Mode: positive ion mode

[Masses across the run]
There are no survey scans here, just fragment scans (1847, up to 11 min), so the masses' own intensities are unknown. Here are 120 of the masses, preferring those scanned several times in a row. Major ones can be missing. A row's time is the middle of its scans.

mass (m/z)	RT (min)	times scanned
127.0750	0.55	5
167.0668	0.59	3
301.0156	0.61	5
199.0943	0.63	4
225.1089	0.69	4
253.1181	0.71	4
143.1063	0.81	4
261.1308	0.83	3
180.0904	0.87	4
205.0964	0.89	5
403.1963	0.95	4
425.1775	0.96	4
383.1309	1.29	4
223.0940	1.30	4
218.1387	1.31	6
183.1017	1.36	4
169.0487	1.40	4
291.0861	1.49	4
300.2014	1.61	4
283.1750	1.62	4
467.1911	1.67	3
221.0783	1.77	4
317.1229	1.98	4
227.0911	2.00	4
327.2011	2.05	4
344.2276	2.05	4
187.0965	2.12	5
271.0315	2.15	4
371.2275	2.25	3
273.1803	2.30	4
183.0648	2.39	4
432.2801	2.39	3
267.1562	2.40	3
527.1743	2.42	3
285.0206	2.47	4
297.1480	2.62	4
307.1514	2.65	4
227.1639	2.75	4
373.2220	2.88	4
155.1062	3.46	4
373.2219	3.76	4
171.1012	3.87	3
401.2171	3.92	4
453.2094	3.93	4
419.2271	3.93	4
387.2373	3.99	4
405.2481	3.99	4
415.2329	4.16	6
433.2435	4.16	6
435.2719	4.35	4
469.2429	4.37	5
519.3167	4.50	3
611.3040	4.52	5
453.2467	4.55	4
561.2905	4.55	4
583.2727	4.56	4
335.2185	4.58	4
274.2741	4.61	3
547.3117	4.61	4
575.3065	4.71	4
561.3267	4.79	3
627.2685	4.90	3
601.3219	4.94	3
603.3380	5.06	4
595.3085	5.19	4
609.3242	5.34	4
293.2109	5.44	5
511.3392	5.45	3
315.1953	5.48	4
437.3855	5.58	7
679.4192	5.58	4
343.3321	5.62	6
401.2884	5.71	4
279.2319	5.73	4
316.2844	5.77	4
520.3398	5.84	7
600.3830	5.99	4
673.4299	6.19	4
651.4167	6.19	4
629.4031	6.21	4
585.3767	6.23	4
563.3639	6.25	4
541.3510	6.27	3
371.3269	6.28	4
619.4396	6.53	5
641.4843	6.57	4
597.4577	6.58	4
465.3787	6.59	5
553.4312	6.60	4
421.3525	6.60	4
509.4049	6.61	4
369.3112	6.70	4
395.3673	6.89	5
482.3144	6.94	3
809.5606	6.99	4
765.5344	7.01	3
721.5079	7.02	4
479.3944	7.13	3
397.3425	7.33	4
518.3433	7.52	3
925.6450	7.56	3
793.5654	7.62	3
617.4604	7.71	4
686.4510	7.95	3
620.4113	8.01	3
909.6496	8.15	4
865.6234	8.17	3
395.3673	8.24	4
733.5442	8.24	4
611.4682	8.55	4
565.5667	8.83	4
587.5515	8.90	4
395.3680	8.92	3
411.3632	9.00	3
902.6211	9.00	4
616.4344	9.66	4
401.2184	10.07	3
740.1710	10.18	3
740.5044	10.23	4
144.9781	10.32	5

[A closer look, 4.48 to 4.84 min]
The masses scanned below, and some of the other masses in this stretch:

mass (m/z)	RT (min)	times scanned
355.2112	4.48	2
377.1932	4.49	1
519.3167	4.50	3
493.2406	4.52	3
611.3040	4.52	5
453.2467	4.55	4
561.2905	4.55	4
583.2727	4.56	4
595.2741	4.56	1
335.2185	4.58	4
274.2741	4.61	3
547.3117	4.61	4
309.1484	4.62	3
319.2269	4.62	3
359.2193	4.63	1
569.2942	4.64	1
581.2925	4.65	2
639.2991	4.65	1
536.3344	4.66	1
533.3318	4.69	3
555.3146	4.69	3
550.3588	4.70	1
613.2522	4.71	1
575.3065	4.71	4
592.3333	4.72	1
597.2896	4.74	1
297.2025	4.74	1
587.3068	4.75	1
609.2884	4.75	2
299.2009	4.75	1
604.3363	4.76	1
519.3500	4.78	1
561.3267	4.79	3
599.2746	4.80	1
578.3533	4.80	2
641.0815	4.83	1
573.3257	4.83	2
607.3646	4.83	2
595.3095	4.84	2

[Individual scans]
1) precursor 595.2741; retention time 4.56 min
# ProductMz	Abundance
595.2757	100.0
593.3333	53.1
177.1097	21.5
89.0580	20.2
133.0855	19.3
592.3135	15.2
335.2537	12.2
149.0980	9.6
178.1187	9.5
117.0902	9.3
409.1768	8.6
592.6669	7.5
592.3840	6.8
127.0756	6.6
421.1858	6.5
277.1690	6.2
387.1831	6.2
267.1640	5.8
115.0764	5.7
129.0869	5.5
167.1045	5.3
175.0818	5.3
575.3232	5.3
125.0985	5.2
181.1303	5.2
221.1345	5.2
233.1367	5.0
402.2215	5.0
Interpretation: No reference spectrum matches. No formula scored well. Fragments with one fitting formula: 133.0855 C6H13O3+, 127.0756 C7H11O2+. Often a marker: 133.0855 (polyethylene glycol unit); isomers are possible.

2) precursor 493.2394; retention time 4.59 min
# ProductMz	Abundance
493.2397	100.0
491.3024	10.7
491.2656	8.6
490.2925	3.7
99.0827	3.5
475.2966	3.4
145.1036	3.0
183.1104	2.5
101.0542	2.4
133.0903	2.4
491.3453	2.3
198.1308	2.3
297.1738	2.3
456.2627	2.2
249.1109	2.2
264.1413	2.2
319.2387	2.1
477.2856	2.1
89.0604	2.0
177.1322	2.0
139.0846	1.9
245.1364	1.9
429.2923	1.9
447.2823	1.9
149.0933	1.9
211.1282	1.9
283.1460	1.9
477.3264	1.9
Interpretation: Tentative composition C24H38NaO9+. This ion alone may not settle the call.

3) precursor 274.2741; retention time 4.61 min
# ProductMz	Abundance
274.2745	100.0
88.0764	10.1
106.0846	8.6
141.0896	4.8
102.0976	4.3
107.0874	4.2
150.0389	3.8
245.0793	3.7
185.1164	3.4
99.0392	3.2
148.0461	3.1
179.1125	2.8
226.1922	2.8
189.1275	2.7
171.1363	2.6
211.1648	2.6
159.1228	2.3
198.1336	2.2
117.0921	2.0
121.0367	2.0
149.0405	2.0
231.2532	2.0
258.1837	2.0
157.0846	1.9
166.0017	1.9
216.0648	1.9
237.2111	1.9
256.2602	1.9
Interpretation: Tentative composition C16H36NO2+.

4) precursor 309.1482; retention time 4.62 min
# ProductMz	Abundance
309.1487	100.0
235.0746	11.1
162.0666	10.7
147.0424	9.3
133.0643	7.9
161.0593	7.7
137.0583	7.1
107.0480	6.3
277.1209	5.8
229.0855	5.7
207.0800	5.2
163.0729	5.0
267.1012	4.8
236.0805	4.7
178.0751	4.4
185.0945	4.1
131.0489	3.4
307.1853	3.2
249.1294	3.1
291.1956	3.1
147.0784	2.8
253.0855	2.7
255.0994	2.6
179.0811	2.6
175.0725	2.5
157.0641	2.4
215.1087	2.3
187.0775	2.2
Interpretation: The ion is C20H21O3+. A better scan would help confirm this.
Assigned peaks:
  m/z 107.0480 C7H7O+
  m/z 131.0489 C9H7O+
  m/z 133.0643 C9H9O+
  m/z 157.0641 C11H9O+
  m/z 161.0593 C10H9O2+
  m/z 162.0666 C10H10O2+•
  m/z 207.0800 C15H11O+
  m/z 229.0855 C14H13O3+
  m/z 235.0746 C16H11O2+
  m/z 253.0855 C16H13O3+
  m/z 267.1012 C17H15O3+
  m/z 277.1209 C19H17O2+
  m/z 309.1487 C20H21O3+ (precursor)

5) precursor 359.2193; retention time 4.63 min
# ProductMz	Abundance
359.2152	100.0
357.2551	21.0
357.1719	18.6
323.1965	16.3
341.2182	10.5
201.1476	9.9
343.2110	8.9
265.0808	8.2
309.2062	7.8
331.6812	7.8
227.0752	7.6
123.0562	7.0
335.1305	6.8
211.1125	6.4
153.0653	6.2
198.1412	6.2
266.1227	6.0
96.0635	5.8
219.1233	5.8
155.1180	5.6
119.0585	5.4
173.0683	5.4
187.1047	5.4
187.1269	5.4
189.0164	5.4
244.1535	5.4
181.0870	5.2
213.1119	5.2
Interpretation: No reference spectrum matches. No formula scored well. Fragments with one fitting formula: 155.1180 C8H15N2O+, 153.0653 C7H9N2O2+.

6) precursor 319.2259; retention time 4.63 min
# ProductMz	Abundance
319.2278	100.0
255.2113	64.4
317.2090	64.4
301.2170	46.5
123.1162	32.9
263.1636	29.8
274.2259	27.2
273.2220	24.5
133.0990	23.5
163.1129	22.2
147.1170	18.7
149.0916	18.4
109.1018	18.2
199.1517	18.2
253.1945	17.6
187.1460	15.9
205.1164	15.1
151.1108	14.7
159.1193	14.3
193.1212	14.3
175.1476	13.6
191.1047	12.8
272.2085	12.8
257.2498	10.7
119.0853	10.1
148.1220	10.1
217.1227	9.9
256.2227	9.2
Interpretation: Likely formula C20H30O3 ([M+H]+, ion C20H31O3+).

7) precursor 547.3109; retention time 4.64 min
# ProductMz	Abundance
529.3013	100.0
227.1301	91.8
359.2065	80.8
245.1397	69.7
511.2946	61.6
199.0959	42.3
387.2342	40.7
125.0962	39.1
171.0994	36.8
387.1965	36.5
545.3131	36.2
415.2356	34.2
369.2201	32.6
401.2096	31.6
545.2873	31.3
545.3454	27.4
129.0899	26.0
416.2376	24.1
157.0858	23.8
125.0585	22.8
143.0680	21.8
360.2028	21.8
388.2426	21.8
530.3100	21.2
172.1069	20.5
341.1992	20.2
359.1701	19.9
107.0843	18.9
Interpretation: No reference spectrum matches. Formula candidates: C28H43N4O7+, score 0.09. Fragments with one fitting formula: 157.0858 C8H13O3+, 125.0962 C8H13O+.

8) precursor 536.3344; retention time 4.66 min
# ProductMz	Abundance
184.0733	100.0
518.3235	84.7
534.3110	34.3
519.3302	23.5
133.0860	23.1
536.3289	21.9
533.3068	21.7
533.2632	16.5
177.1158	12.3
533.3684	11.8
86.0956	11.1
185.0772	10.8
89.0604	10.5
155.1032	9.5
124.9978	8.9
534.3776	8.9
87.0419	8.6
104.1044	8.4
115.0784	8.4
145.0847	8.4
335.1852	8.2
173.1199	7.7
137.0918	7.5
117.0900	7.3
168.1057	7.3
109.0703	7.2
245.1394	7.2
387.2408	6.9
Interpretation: Likely formula C26H50NO8P ([M+H]+, ion C26H51NO8P+). Likely class: Glycerophospholipids.
Assigned peaks:
  m/z 86.0956 C5H12N+
  m/z 89.0604 C4H9O2+
  m/z 117.0900 C6H13O2+
  m/z 133.0860 C6H13O3+
  m/z 145.0847 C7H13O3+
  m/z 184.0733 C5H15NO4P+
  m/z 518.3235 C26H49NO7P+
  m/z 536.3289 C26H51NO8P+ (precursor)

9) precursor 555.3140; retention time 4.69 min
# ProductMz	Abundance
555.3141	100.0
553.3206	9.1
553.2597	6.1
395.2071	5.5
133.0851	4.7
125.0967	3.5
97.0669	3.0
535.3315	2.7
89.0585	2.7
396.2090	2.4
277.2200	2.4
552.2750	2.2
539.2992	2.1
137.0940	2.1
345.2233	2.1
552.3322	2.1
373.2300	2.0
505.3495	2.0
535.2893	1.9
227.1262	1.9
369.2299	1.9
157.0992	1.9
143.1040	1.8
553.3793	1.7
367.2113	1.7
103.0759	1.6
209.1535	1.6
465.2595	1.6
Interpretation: Tentative composition C27H48NaO10+. This ion alone may not settle the call.

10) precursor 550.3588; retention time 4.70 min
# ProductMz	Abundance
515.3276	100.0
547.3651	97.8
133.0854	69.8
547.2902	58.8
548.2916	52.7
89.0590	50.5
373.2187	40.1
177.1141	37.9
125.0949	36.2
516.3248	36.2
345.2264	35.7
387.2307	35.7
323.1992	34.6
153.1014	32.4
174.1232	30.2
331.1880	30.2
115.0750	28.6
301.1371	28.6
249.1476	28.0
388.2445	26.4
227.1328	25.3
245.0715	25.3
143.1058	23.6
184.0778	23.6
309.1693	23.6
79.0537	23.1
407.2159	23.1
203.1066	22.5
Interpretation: Tentative composition C27H52NO10+. This ion alone may not settle the call.

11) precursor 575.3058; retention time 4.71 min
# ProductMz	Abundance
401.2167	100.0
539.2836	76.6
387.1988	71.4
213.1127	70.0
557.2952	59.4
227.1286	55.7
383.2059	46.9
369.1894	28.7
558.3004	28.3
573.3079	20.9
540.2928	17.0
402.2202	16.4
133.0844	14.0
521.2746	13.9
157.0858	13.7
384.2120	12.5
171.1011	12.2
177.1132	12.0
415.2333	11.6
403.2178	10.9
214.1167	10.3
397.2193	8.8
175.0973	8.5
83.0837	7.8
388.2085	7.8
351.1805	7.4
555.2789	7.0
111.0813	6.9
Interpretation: Tentative composition C28H47O12+. A better scan would help confirm this.
Assigned peaks:
  m/z 157.0858 C8H13O3+
  m/z 171.1011 C9H15O3+
  m/z 213.1127 C11H17O4+
  m/z 351.1805 C19H27O6+
  m/z 369.1894 C19H29O7+
  m/z 383.2059 C20H31O7+
  m/z 401.2167 C20H33O8+
  m/z 403.2178 C16H35O11+
  m/z 415.2333 C21H35O8+
  m/z 521.2746 C28H41O9+
  m/z 539.2836 C28H43O10+
  m/z 540.2928 C28H44O10+•
  m/z 557.2952 C28H45O11+

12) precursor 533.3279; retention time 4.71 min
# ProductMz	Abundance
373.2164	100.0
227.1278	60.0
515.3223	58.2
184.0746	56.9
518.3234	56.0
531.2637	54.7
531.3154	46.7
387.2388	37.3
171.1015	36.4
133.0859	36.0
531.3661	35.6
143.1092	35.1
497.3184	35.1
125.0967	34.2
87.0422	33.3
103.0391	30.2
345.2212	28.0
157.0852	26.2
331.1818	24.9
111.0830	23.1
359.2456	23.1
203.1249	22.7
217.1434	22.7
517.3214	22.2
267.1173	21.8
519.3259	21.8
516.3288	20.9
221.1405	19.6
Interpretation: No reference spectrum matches. No formula scored well. Fragments with one fitting formula: 171.1015 C9H15O3+, 133.0859 C6H13O3+, 103.0391 C4H7O3+. Often a marker: 133.0859 (polyethylene glycol unit); isomers are possible.

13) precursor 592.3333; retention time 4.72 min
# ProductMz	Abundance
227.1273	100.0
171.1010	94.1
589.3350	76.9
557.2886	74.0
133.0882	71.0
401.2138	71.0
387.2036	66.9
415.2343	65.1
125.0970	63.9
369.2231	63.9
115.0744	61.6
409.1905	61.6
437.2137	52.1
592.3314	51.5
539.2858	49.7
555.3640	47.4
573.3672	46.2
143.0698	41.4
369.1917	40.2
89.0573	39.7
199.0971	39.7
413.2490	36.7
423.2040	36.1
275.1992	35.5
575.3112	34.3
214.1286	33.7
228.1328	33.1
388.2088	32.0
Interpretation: Tentative composition C28H50NO12+. A better scan would help confirm this.

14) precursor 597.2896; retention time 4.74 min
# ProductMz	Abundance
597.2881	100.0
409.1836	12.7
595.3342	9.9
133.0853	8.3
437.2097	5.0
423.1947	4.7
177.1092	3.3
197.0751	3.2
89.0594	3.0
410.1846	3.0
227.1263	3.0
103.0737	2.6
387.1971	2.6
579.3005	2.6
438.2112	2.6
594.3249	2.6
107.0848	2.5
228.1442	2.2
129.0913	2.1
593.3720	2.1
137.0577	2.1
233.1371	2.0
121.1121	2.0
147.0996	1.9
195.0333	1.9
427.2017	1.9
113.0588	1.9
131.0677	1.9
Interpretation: Tentative composition C28H46NaO12+. A better scan would help confirm this.

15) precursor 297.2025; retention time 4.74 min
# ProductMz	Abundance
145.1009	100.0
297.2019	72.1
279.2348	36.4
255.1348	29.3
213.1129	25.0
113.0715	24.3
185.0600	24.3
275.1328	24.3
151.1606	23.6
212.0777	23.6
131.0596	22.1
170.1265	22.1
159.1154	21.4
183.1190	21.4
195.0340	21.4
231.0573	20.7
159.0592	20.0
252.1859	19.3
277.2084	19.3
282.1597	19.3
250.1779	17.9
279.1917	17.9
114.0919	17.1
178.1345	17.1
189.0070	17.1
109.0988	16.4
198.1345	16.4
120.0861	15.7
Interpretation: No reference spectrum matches. No formula scored well. Losses from the precursor: H2O to 279.1917. Fragments with one fitting formula: 131.0596 C8H7N2+.

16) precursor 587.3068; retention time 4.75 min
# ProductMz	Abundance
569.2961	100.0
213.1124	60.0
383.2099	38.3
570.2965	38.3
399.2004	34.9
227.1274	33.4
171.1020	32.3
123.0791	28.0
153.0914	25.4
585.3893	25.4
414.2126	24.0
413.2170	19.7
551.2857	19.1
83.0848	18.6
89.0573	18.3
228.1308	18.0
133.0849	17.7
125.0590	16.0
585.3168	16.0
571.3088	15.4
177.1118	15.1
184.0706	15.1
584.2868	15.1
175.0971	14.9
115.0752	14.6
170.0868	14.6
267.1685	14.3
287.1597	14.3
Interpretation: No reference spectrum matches. No formula scored well. Losses from the precursor: H2O to 569.2961, 2 H2O to 551.2857. Fragments with one fitting formula: 115.0752 C6H11O2+, 83.0848 C6H11+.

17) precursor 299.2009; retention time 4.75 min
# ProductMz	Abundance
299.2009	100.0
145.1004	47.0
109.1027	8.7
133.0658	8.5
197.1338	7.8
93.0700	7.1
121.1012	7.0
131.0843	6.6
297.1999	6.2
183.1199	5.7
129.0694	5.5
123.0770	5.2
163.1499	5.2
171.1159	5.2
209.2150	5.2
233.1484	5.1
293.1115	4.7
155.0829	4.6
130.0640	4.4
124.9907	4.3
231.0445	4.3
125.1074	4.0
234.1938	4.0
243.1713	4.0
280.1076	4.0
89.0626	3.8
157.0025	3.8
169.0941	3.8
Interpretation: Tentative composition C20H27O2+.
Assigned peaks:
  m/z 93.0700 C7H9+
  m/z 121.1012 C9H13+
  m/z 129.0694 C10H9+
  m/z 131.0843 C10H11+
  m/z 145.1004 C11H13+
  m/z 171.1159 C13H15+
  m/z 299.2009 C20H27O2+ (precursor)

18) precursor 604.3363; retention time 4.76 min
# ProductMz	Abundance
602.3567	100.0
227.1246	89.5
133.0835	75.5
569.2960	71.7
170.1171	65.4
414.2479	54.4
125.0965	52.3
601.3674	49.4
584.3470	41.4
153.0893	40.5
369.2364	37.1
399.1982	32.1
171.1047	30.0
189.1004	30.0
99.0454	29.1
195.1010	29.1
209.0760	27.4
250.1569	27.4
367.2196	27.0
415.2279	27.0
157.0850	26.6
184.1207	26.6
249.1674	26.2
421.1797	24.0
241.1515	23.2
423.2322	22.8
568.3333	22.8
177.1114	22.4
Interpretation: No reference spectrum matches. No formula scored well. Fragments with one fitting formula: 170.1171 C9H16NO2+, 125.0965 C8H13O+.

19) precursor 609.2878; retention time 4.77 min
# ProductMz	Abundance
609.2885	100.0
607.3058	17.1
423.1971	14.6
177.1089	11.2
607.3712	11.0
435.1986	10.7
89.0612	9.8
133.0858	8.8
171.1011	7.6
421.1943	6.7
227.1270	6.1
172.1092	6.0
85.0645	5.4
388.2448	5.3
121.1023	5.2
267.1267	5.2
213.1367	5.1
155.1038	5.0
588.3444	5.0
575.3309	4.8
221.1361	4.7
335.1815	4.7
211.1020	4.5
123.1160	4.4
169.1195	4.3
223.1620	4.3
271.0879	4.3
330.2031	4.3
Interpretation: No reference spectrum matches. No formula scored well. Fragments with one fitting formula: 171.1011 C9H15O3+, 133.0858 C6H13O3+, 123.1160 C9H15+, 85.0645 C5H9O+. Often a marker: 133.0858 (polyethylene glycol unit); isomers are possible.

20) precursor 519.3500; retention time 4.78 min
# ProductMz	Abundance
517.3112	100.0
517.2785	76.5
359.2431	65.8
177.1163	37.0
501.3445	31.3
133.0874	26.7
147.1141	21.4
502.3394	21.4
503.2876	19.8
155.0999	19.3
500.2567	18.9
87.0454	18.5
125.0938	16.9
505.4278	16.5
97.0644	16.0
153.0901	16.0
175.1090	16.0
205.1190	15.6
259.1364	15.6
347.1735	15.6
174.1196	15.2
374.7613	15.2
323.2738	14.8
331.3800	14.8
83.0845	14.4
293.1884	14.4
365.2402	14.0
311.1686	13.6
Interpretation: Tentative composition C27H51O9+. A better scan would help confirm this.

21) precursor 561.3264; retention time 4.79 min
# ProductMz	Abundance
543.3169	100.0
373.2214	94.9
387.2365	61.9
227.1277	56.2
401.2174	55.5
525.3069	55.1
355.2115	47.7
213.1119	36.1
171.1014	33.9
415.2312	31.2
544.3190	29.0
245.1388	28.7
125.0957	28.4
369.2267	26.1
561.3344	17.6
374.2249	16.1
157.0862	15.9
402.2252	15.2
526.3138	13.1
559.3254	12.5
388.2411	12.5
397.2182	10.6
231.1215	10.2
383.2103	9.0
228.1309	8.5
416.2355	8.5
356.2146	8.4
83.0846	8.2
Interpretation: Tentative composition C28H49O11+.
Assigned peaks:
  m/z 83.0846 C6H11+
  m/z 125.0957 C8H13O+
  m/z 157.0862 C8H13O3+
  m/z 171.1014 C9H15O3+
  m/z 213.1119 C11H17O4+
  m/z 227.1277 C12H19O4+
  m/z 231.1215 C11H19O5+
  m/z 245.1388 C12H21O5+
  m/z 355.2115 C19H31O6+
  m/z 369.2267 C20H33O6+
  m/z 373.2214 C19H33O7+
  m/z 387.2365 C20H35O7+
  m/z 401.2174 C20H33O8+
  m/z 402.2252 C20H34O8+•
  m/z 415.2312 C21H35O8+
  m/z 526.3138 C28H46O9+•
  m/z 543.3169 C28H47O10+

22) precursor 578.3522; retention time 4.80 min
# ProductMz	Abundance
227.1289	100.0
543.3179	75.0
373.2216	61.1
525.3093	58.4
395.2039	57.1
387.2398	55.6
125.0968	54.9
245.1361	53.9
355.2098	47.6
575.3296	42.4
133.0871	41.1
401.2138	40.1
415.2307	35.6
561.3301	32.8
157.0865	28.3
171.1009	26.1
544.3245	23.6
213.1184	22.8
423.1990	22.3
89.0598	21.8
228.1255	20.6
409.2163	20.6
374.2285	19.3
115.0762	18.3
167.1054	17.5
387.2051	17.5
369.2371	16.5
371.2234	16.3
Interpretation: The ion is C28H52NO11+. A better scan would help confirm this.

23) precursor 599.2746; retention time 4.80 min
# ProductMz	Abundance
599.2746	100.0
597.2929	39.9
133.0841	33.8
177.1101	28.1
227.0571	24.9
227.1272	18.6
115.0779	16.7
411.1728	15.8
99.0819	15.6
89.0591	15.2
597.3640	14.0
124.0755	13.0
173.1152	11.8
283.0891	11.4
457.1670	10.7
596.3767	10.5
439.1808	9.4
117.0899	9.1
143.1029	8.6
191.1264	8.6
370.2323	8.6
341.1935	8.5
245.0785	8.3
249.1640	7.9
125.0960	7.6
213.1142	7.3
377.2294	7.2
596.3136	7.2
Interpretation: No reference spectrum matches. No formula scored well. Fragments with one fitting formula: 125.0960 C8H13O+, 124.0755 C7H10NO+, 89.0591 C4H9O2+. Often a marker: 89.0591 (polyethylene glycol unit); isomers are possible.

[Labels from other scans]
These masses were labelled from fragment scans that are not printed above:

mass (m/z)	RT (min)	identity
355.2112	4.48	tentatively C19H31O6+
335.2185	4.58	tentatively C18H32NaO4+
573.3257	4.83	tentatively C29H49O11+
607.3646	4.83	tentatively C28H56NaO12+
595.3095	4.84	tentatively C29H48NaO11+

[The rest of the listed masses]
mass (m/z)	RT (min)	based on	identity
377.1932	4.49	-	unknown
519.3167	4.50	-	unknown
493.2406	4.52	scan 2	tentatively C24H38NaO9+
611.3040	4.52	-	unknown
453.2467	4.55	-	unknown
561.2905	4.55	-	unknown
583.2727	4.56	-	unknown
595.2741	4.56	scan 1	unknown
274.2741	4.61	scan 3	tentatively C16H36NO2+
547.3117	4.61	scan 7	unknown
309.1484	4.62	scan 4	probably C20H21O3+
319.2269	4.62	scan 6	probably C20H30O3 [M+H]+
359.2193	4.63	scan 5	unknown
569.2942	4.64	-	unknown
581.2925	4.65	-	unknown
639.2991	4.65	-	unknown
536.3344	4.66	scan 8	probably C26H50NO8P [M+H]+
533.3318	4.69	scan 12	unknown
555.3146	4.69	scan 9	tentatively C27H48NaO10+
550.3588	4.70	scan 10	tentatively C27H52NO10+
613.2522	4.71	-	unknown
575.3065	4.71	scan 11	tentatively C28H47O12+
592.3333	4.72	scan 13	tentatively C28H50NO12+
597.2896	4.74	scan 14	tentatively C28H46NaO12+
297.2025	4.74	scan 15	unknown
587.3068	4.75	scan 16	unknown
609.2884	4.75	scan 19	unknown
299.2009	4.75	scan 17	tentatively C20H27O2+
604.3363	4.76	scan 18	unknown
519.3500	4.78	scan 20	tentatively C27H51O9+
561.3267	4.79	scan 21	tentatively C28H49O11+
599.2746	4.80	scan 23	unknown
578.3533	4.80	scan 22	probably C28H52NO11+
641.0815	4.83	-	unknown